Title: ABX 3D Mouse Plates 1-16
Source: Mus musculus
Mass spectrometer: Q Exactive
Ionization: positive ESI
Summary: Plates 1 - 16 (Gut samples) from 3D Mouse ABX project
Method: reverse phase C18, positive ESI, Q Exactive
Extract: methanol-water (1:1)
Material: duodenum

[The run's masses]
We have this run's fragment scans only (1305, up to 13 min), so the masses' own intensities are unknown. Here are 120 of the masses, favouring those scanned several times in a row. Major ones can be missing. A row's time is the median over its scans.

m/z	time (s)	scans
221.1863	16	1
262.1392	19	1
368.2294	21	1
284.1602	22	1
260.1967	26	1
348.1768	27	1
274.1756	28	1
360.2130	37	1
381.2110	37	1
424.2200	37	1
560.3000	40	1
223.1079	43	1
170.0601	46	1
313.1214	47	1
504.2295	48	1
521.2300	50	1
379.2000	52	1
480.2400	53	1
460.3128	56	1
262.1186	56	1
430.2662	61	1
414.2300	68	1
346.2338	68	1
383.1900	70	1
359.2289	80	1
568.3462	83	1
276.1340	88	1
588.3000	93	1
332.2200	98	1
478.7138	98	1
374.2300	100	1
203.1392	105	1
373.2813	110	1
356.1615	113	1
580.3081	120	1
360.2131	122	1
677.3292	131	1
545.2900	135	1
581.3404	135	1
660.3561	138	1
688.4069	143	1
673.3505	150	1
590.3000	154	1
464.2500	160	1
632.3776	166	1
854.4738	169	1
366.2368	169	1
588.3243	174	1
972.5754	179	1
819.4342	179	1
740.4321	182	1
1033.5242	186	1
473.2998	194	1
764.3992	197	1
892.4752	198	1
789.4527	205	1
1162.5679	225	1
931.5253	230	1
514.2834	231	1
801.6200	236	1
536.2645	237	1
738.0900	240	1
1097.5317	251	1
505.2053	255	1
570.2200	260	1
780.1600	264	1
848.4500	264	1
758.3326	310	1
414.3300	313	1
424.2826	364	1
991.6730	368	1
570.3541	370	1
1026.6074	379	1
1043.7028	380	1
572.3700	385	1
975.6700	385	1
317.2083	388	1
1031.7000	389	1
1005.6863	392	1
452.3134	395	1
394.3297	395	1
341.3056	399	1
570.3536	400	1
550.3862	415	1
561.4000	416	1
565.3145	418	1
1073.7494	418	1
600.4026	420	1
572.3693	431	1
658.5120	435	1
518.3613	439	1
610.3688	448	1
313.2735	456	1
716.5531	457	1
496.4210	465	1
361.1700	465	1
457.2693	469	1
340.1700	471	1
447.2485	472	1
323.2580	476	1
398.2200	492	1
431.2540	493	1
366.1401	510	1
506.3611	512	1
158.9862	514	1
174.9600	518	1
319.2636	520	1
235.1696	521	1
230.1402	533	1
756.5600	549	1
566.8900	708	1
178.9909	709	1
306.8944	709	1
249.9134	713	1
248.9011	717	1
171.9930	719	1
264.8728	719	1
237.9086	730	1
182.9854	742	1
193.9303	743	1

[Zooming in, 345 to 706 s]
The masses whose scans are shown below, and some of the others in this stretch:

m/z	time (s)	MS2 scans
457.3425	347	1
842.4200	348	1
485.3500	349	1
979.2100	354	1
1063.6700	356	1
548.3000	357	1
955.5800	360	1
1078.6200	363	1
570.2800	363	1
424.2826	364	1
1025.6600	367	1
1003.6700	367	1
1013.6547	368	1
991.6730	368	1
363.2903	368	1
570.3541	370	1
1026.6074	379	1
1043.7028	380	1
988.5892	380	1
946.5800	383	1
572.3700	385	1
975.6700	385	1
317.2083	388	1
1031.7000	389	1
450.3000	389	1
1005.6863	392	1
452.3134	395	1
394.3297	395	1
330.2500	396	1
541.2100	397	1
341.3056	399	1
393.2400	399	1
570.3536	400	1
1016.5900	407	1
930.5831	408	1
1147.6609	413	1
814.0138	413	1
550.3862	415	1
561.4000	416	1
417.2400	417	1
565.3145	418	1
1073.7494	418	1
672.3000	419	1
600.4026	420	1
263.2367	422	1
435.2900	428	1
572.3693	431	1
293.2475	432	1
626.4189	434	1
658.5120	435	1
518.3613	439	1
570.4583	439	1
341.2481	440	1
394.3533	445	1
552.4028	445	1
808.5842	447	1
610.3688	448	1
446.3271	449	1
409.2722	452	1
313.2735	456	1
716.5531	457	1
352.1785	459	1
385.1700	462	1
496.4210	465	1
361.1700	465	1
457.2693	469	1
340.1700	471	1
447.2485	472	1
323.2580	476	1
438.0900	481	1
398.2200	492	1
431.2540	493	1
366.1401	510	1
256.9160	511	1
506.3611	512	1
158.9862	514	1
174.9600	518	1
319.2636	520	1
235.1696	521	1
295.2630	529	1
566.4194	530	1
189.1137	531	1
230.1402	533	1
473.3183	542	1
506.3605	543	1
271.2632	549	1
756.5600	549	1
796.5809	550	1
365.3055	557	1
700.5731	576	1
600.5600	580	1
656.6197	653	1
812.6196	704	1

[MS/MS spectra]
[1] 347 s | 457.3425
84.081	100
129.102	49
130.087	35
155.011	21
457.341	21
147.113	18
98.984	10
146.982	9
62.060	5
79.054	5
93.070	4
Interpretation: Tentatively the lipid FA 22:6 amide of lysine (C28H44N2O3, [M+H]+). Estimated probability 0.53.
Peaks:
  62.060: C2H8NO+
  79.054: C6H7+
  84.081: C5H10N+
  93.070: C7H9+
  130.087: C6H12NO2+
  147.113: C6H15N2O2+
  457.341: C28H45N2O3+ precursor

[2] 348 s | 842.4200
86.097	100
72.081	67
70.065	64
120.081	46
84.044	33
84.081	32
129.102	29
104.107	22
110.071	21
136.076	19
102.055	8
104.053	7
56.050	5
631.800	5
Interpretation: Small ions: 136.076 C8H10NO+, 120.081 C8H10N+, 110.071 C5H8N3+, 104.107 C5H14NO+, 102.055 C4H8NO2+, 86.097 C5H12N+, 84.081 C5H10N+, 84.044 C4H6NO+, 72.081 C4H10N+, 70.065 C4H8N+, 56.050 C3H6N+.

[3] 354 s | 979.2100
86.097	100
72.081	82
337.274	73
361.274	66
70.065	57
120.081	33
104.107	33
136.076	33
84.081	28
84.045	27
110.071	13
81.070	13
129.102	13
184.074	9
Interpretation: Small ions: 136.076 C8H10NO+, 120.081 C8H10N+, 110.071 C5H8N3+, 104.107 C5H14NO+, 86.097 C5H12N+, 84.081 C5H10N+, 84.045 C4H6NO+, 81.070 C6H9+, 72.081 C4H10N+, 70.065 C4H8N+.

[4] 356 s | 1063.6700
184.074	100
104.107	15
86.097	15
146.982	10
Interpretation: Tentatively the lipid LPC 19:3 (C27H50NO7P, [2M+H]+). This ion alone may not settle the call. Estimated probability 0.68.
Peaks:
  86.097: C5H12N+
  104.107: C5H14NO+
  184.074: C5H15NO4P+

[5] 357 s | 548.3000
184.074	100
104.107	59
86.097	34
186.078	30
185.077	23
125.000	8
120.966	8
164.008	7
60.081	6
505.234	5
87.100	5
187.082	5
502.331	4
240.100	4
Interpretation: Likely formula C26H46NO9P ([M+H]+, ion C26H47NO9P+). A better scan would help confirm this. Estimated probability 0.77.
Peaks:
  60.081: C3H10N+
  86.097: C5H12N+
  104.107: C5H14NO+
  125.000: C2H6O4P+
  184.074: C5H15NO4P+
  240.100: C8H19NO5P+

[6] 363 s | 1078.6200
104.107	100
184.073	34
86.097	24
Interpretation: Small ions: 104.107 C5H14NO+, 86.097 C5H12N+.

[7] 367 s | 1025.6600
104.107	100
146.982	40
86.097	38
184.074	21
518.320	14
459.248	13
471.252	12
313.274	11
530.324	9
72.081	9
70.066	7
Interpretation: Small ions: 104.107 C5H14NO+, 86.097 C5H12N+, 72.081 C4H10N+, 70.066 C4H8N+.

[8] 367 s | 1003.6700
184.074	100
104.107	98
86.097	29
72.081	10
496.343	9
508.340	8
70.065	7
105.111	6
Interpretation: Small ions: 104.107 C5H14NO+, 86.097 C5H12N+, 72.081 C4H10N+, 70.065 C4H8N+.

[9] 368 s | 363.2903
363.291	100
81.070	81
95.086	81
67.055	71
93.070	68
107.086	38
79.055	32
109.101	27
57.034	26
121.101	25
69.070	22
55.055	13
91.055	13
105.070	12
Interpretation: Likely formula C23H40O4 ([M+H-H2O]+, ion C23H39O3+). Estimated probability 0.75.
Peaks:
  55.055: C4H7+
  57.034: C3H5O+
  67.055: C5H7+
  69.070: C5H9+
  79.055: C6H7+
  81.070: C6H9+
  91.055: C7H7+
  93.070: C7H9+
  95.086: C7H11+
  105.070: C8H9+
  107.086: C8H11+
  109.101: C8H13+
  121.101: C9H13+
  363.291: C23H39O3+ precursor

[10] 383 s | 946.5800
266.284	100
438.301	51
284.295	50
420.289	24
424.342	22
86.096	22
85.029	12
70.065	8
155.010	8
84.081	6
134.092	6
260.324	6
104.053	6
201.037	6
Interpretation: Small ions: 86.096 C5H12N+, 85.029 C4H5O2+, 84.081 C5H10N+, 70.065 C4H8N+.

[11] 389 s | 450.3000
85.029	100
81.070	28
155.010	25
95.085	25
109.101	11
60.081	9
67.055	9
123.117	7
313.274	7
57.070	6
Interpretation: Ranked ion formulas (unconfirmed): C29H40NO3+, score 0.89. The first would be C29H39NO3 as [M+H]+. Under C29H40NO3+: peaks explained: 123.117 C9H15+, 109.101 C8H13+, 95.085 C7H11+, 85.029 C4H5O2+, 81.070 C6H9+, 67.055 C5H7+, 60.081 C3H10N+, 57.070 C4H9+.

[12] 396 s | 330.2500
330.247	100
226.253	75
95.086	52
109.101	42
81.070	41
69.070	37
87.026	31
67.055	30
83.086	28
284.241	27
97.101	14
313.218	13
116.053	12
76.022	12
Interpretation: Small ions: 109.101 C8H13+, 97.101 C7H13+, 95.086 C7H11+, 83.086 C6H11+, 81.070 C6H9+, 69.070 C5H9+, 67.055 C5H7+.

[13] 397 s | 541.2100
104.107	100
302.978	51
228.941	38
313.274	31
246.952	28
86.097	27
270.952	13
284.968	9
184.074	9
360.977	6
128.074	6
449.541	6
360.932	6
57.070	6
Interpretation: Small ions: 104.107 C5H14NO+, 86.097 C5H12N+, 57.070 C4H9+.

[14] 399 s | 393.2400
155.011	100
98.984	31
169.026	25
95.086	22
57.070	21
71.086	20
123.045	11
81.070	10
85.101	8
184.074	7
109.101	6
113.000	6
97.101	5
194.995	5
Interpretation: Tentative composition C19H38O6P+. Estimated probability 0.84.
Chance of each structure for C19H37O6P [M+H]+:
  CPA(16:0/0:0), CCCCCCCCCCCCCCCC(=O)OCC1COP(=O)(O)O1, p=6%
  something else, p=94%
Peaks:
  57.070: C4H9+
  71.086: C5H11+
  81.070: C6H9+
  85.101: C6H13+
  95.086: C7H11+
  97.101: C7H13+
  98.984: H4O4P+
  109.101: C8H13+
  113.000: CH6O4P+
  123.045: C7H7O2+
  155.011: C3H8O5P+
  169.026: C4H10O5P+

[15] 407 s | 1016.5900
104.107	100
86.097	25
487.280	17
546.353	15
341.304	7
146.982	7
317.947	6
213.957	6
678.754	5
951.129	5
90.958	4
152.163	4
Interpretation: Small ions: 104.107 C5H14NO+, 86.097 C5H12N+.

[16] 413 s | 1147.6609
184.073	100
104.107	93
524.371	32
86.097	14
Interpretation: Small ions: 104.107 C5H14NO+, 86.097 C5H12N+.

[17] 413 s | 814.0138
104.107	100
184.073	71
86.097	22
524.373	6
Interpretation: Small ions: 104.107 C5H14NO+, 86.097 C5H12N+.

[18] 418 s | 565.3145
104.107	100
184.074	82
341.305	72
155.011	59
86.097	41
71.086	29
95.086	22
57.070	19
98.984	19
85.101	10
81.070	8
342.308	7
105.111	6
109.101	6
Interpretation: Small ions: 109.101 C8H13+, 104.107 C5H14NO+, 95.086 C7H11+, 86.097 C5H12N+, 85.101 C6H13+, 81.070 C6H9+, 71.086 C5H11+, 57.070 C4H9+.

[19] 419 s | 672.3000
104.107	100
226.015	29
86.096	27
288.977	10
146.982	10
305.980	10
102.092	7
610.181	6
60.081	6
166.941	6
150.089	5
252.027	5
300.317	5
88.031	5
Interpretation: Small ions: 104.107 C5H14NO+, 102.092 C5H12NO+, 86.096 C5H12N+, 60.081 C3H10N+.

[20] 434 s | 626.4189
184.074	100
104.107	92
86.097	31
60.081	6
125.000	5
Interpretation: Probably LPC 26:5, C34H60NO7P, as [M+H]+. Estimated probability 0.73.
Peaks:
  60.081: C3H10N+
  86.097: C5H12N+
  104.107: C5H14NO+
  125.000: C2H6O4P+
  184.074: C5H15NO4P+

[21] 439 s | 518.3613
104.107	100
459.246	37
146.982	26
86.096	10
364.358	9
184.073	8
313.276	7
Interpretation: Probably LPC 19:1, C27H54NO7P, as [M+H-H2O]+. Estimated probability 0.71.
Peaks:
  86.096: C5H12N+
  104.107: C5H14NO+
  184.073: C5H15NO4P+
  364.358: C24H46NO+ (C3H7O5P lost)

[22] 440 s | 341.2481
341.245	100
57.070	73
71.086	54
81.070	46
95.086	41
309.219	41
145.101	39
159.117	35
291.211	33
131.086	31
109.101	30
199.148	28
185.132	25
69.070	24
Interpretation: Ranked ion formulas (unconfirmed): C23H33O2+, score 0.86. Under C23H33O2+: assigned ions: 291.211 C22H27+, 199.148 C15H19+, 185.132 C14H17+, 159.117 C12H15+, 145.101 C11H13+, 131.086 C10H11+, 109.101 C8H13+, 95.086 C7H11+, 81.070 C6H9+, 71.086 C5H11+, 69.070 C5H9+, 57.070 C4H9+.

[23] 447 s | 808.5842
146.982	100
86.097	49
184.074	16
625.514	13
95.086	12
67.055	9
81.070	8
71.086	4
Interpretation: Likely formula C44H84NO8P ([M+Na]+, ion C44H84NNaO8P+). Estimated probability 0.70.
Peaks:
  67.055: C5H7+
  71.086: C5H11+
  81.070: C6H9+
  86.097: C5H12N+
  95.086: C7H11+
  146.982: C2H5NaO4P+

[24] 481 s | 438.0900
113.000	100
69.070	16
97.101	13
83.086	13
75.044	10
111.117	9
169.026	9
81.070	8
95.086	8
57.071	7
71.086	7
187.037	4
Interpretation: Ranked ion formulas (unconfirmed): C14H21N3O11P+, score 0.09. Small ions: 111.117 C8H15+, 97.101 C7H13+, 95.086 C7H11+, 83.086 C6H11+, 81.070 C6H9+, 75.044 C3H7O2+, 71.086 C5H11+, 69.070 C5H9+, 57.071 C4H9+.

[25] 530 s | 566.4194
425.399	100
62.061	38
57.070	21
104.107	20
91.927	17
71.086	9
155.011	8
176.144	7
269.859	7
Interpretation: LPE 24:0, C29H60NO7P, [M+H]+; lysophosphatidylethanolamine by its class-specific fragments.
Peaks:
  57.070: C4H9+
  62.061: C2H8NO+
  71.086: C5H11+
  155.011: C3H8O5P+
  176.144: C12H18N+
  425.399: C27H53O3+ (C2H8NO4P lost)

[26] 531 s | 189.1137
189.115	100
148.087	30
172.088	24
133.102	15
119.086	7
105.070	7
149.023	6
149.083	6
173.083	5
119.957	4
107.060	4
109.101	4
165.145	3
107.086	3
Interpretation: The ion is C10H13N4+. A better scan would help confirm this. Estimated probability 0.96.
Peaks:
  105.070: C8H9+ (C2H4N4 lost)
  107.060: C6H7N2+ (C4H6N2 lost)
  107.086: C8H11+ (C2H2N4 lost)
  148.087: C8H10N3+ (C2H3N lost)
  149.083: C7H9N4+ (C3H4 lost)
  172.088: C10H10N3+ (NH3 lost)
  173.083: C9H9N4+ (CH4 lost)
  189.115: C10H13N4+ precursor

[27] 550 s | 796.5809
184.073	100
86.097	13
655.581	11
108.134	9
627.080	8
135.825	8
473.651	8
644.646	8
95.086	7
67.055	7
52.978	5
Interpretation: The ion is best explained as C45H83NO8P+.
Peaks:
  67.055: C5H7+
  86.097: C5H12N+
  95.086: C7H11+
  184.073: C5H15NO4P+
  655.581: C40H80O4P+ (C5H3NO4 lost)

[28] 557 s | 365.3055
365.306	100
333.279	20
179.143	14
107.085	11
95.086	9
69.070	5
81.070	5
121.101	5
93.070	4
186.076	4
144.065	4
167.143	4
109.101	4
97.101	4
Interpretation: The ion is C23H41O3+. Estimated probability 1.00.
Peaks:
  69.070: C5H9+
  81.070: C6H9+
  93.070: C7H9+
  95.086: C7H11+
  97.101: C7H13+
  107.085: C8H11+
  109.101: C8H13+
  121.101: C9H13+
  167.143: C11H19O+ (C12H22O2 lost)
  179.143: C12H19O+ (C11H22O2 lost)
  333.279: C22H37O2+ (CH4O lost)
  365.306: C23H41O3+ precursor

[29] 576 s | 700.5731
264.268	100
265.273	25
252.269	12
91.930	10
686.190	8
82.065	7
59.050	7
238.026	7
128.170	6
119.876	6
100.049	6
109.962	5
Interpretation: [M+H]+ of HexCer 18:1;O2/16:0, C40H77NO8 (rule-based lipid annotation).
Peaks:
  59.050: C3H7O+
  82.065: C5H8N+
  252.269: C17H34N+
  264.268: C18H34N+

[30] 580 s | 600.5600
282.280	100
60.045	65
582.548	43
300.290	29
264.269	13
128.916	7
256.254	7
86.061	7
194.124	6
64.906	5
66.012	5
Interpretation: Likely formula C36H73NO5 ([M+H]+, ion C36H74NO5+). Estimated probability 0.97. Likely class: Sphingolipids.
Peaks:
  60.045: C2H6NO+
  86.061: C4H8NO+
  264.269: C18H34N+
  282.280: C18H36NO+
  300.290: C18H38NO2+
  582.548: C36H72NO4+ (H2O lost)

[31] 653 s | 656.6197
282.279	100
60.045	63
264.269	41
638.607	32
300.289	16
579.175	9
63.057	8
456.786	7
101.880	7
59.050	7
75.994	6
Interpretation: Likely formula C40H81NO5 ([M+H]+, ion C40H82NO5+). Estimated probability 0.96.
Peaks:
  59.050: C3H7O+
  60.045: C2H6NO+
  264.269: C18H34N+
  282.279: C18H36NO+
  300.289: C18H38NO2+
  638.607: C40H80NO4+ (H2O lost)

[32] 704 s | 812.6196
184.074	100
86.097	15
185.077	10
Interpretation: Lipid: PC 38:3 (C46H86NO8P, [M+H]+).
Peaks:
  86.097: C5H12N+
  184.074: C5H15NO4P+

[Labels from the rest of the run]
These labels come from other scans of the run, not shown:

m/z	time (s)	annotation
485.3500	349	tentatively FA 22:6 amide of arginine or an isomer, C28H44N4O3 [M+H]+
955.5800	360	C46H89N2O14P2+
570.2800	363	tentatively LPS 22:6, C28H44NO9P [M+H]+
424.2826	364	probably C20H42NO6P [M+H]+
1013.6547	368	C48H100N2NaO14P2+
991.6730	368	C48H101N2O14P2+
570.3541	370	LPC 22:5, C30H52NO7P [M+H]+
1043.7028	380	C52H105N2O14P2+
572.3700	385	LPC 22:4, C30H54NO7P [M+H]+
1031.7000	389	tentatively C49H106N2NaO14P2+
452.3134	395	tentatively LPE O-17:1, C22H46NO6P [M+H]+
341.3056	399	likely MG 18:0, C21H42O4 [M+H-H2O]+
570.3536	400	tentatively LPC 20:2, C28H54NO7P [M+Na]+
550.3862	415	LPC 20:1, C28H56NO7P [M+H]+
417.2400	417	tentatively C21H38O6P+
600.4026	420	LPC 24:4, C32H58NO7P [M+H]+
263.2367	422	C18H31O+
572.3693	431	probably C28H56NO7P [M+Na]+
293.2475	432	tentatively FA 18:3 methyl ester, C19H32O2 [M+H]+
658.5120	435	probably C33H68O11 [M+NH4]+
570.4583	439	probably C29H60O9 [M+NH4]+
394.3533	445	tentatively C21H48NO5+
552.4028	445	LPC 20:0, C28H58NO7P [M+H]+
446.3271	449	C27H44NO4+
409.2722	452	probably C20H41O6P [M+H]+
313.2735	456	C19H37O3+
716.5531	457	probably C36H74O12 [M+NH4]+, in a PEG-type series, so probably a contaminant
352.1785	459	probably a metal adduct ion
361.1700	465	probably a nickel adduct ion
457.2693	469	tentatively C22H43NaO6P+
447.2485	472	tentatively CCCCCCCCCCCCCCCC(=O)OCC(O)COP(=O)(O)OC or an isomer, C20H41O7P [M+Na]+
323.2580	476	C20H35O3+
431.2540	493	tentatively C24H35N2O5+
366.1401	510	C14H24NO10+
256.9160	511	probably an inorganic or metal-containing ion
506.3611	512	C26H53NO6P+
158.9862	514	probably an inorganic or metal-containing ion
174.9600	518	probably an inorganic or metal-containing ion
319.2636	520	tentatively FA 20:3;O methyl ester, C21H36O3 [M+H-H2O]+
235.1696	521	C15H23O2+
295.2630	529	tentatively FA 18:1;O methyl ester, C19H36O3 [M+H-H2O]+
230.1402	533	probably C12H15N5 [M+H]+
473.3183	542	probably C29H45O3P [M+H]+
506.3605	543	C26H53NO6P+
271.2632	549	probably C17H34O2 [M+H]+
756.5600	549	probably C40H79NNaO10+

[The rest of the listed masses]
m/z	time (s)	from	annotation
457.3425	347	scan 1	tentatively FA 22:6 amide of lysine, C28H44N2O3 [M+H]+
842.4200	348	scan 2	unknown
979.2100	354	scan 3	unknown
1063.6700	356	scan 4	tentatively LPC 19:3, C27H50NO7P [2M+H]+
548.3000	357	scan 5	probably C26H46NO9P [M+H]+
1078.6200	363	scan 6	unknown
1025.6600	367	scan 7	unknown
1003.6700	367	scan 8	unknown
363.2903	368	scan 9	probably C23H40O4 [M+H-H2O]+
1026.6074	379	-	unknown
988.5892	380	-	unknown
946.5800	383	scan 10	unknown
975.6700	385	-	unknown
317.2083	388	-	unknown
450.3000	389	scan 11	unknown
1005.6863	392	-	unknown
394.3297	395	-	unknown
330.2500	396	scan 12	unknown
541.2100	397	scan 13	unknown
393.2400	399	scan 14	tentatively C19H38O6P+
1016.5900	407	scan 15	unknown
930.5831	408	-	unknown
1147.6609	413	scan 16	unknown
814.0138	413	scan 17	unknown
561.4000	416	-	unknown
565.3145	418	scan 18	unknown
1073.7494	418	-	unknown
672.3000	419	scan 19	unknown
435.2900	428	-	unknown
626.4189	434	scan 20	likely LPC 26:5, C34H60NO7P [M+H]+
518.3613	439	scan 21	likely LPC 19:1, C27H54NO7P [M+H-H2O]+
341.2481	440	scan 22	unknown
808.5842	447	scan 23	probably C44H84NO8P [M+Na]+
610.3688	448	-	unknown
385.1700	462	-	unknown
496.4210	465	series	probably an ethoxylated polymer, one of a series with steps of C2H4O
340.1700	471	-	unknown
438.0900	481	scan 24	unknown
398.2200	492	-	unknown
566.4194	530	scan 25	LPE 24:0, C29H60NO7P [M+H]+
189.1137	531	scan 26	probably C10H13N4+
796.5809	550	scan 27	C45H83NO8P+
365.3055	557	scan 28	C23H41O3+
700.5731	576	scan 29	HexCer 18:1;O2/16:0, C40H77NO8 [M+H]+
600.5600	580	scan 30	probably C36H73NO5 [M+H]+
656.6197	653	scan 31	probably C40H81NO5 [M+H]+
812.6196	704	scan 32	PC 38:3, C46H86NO8P [M+H]+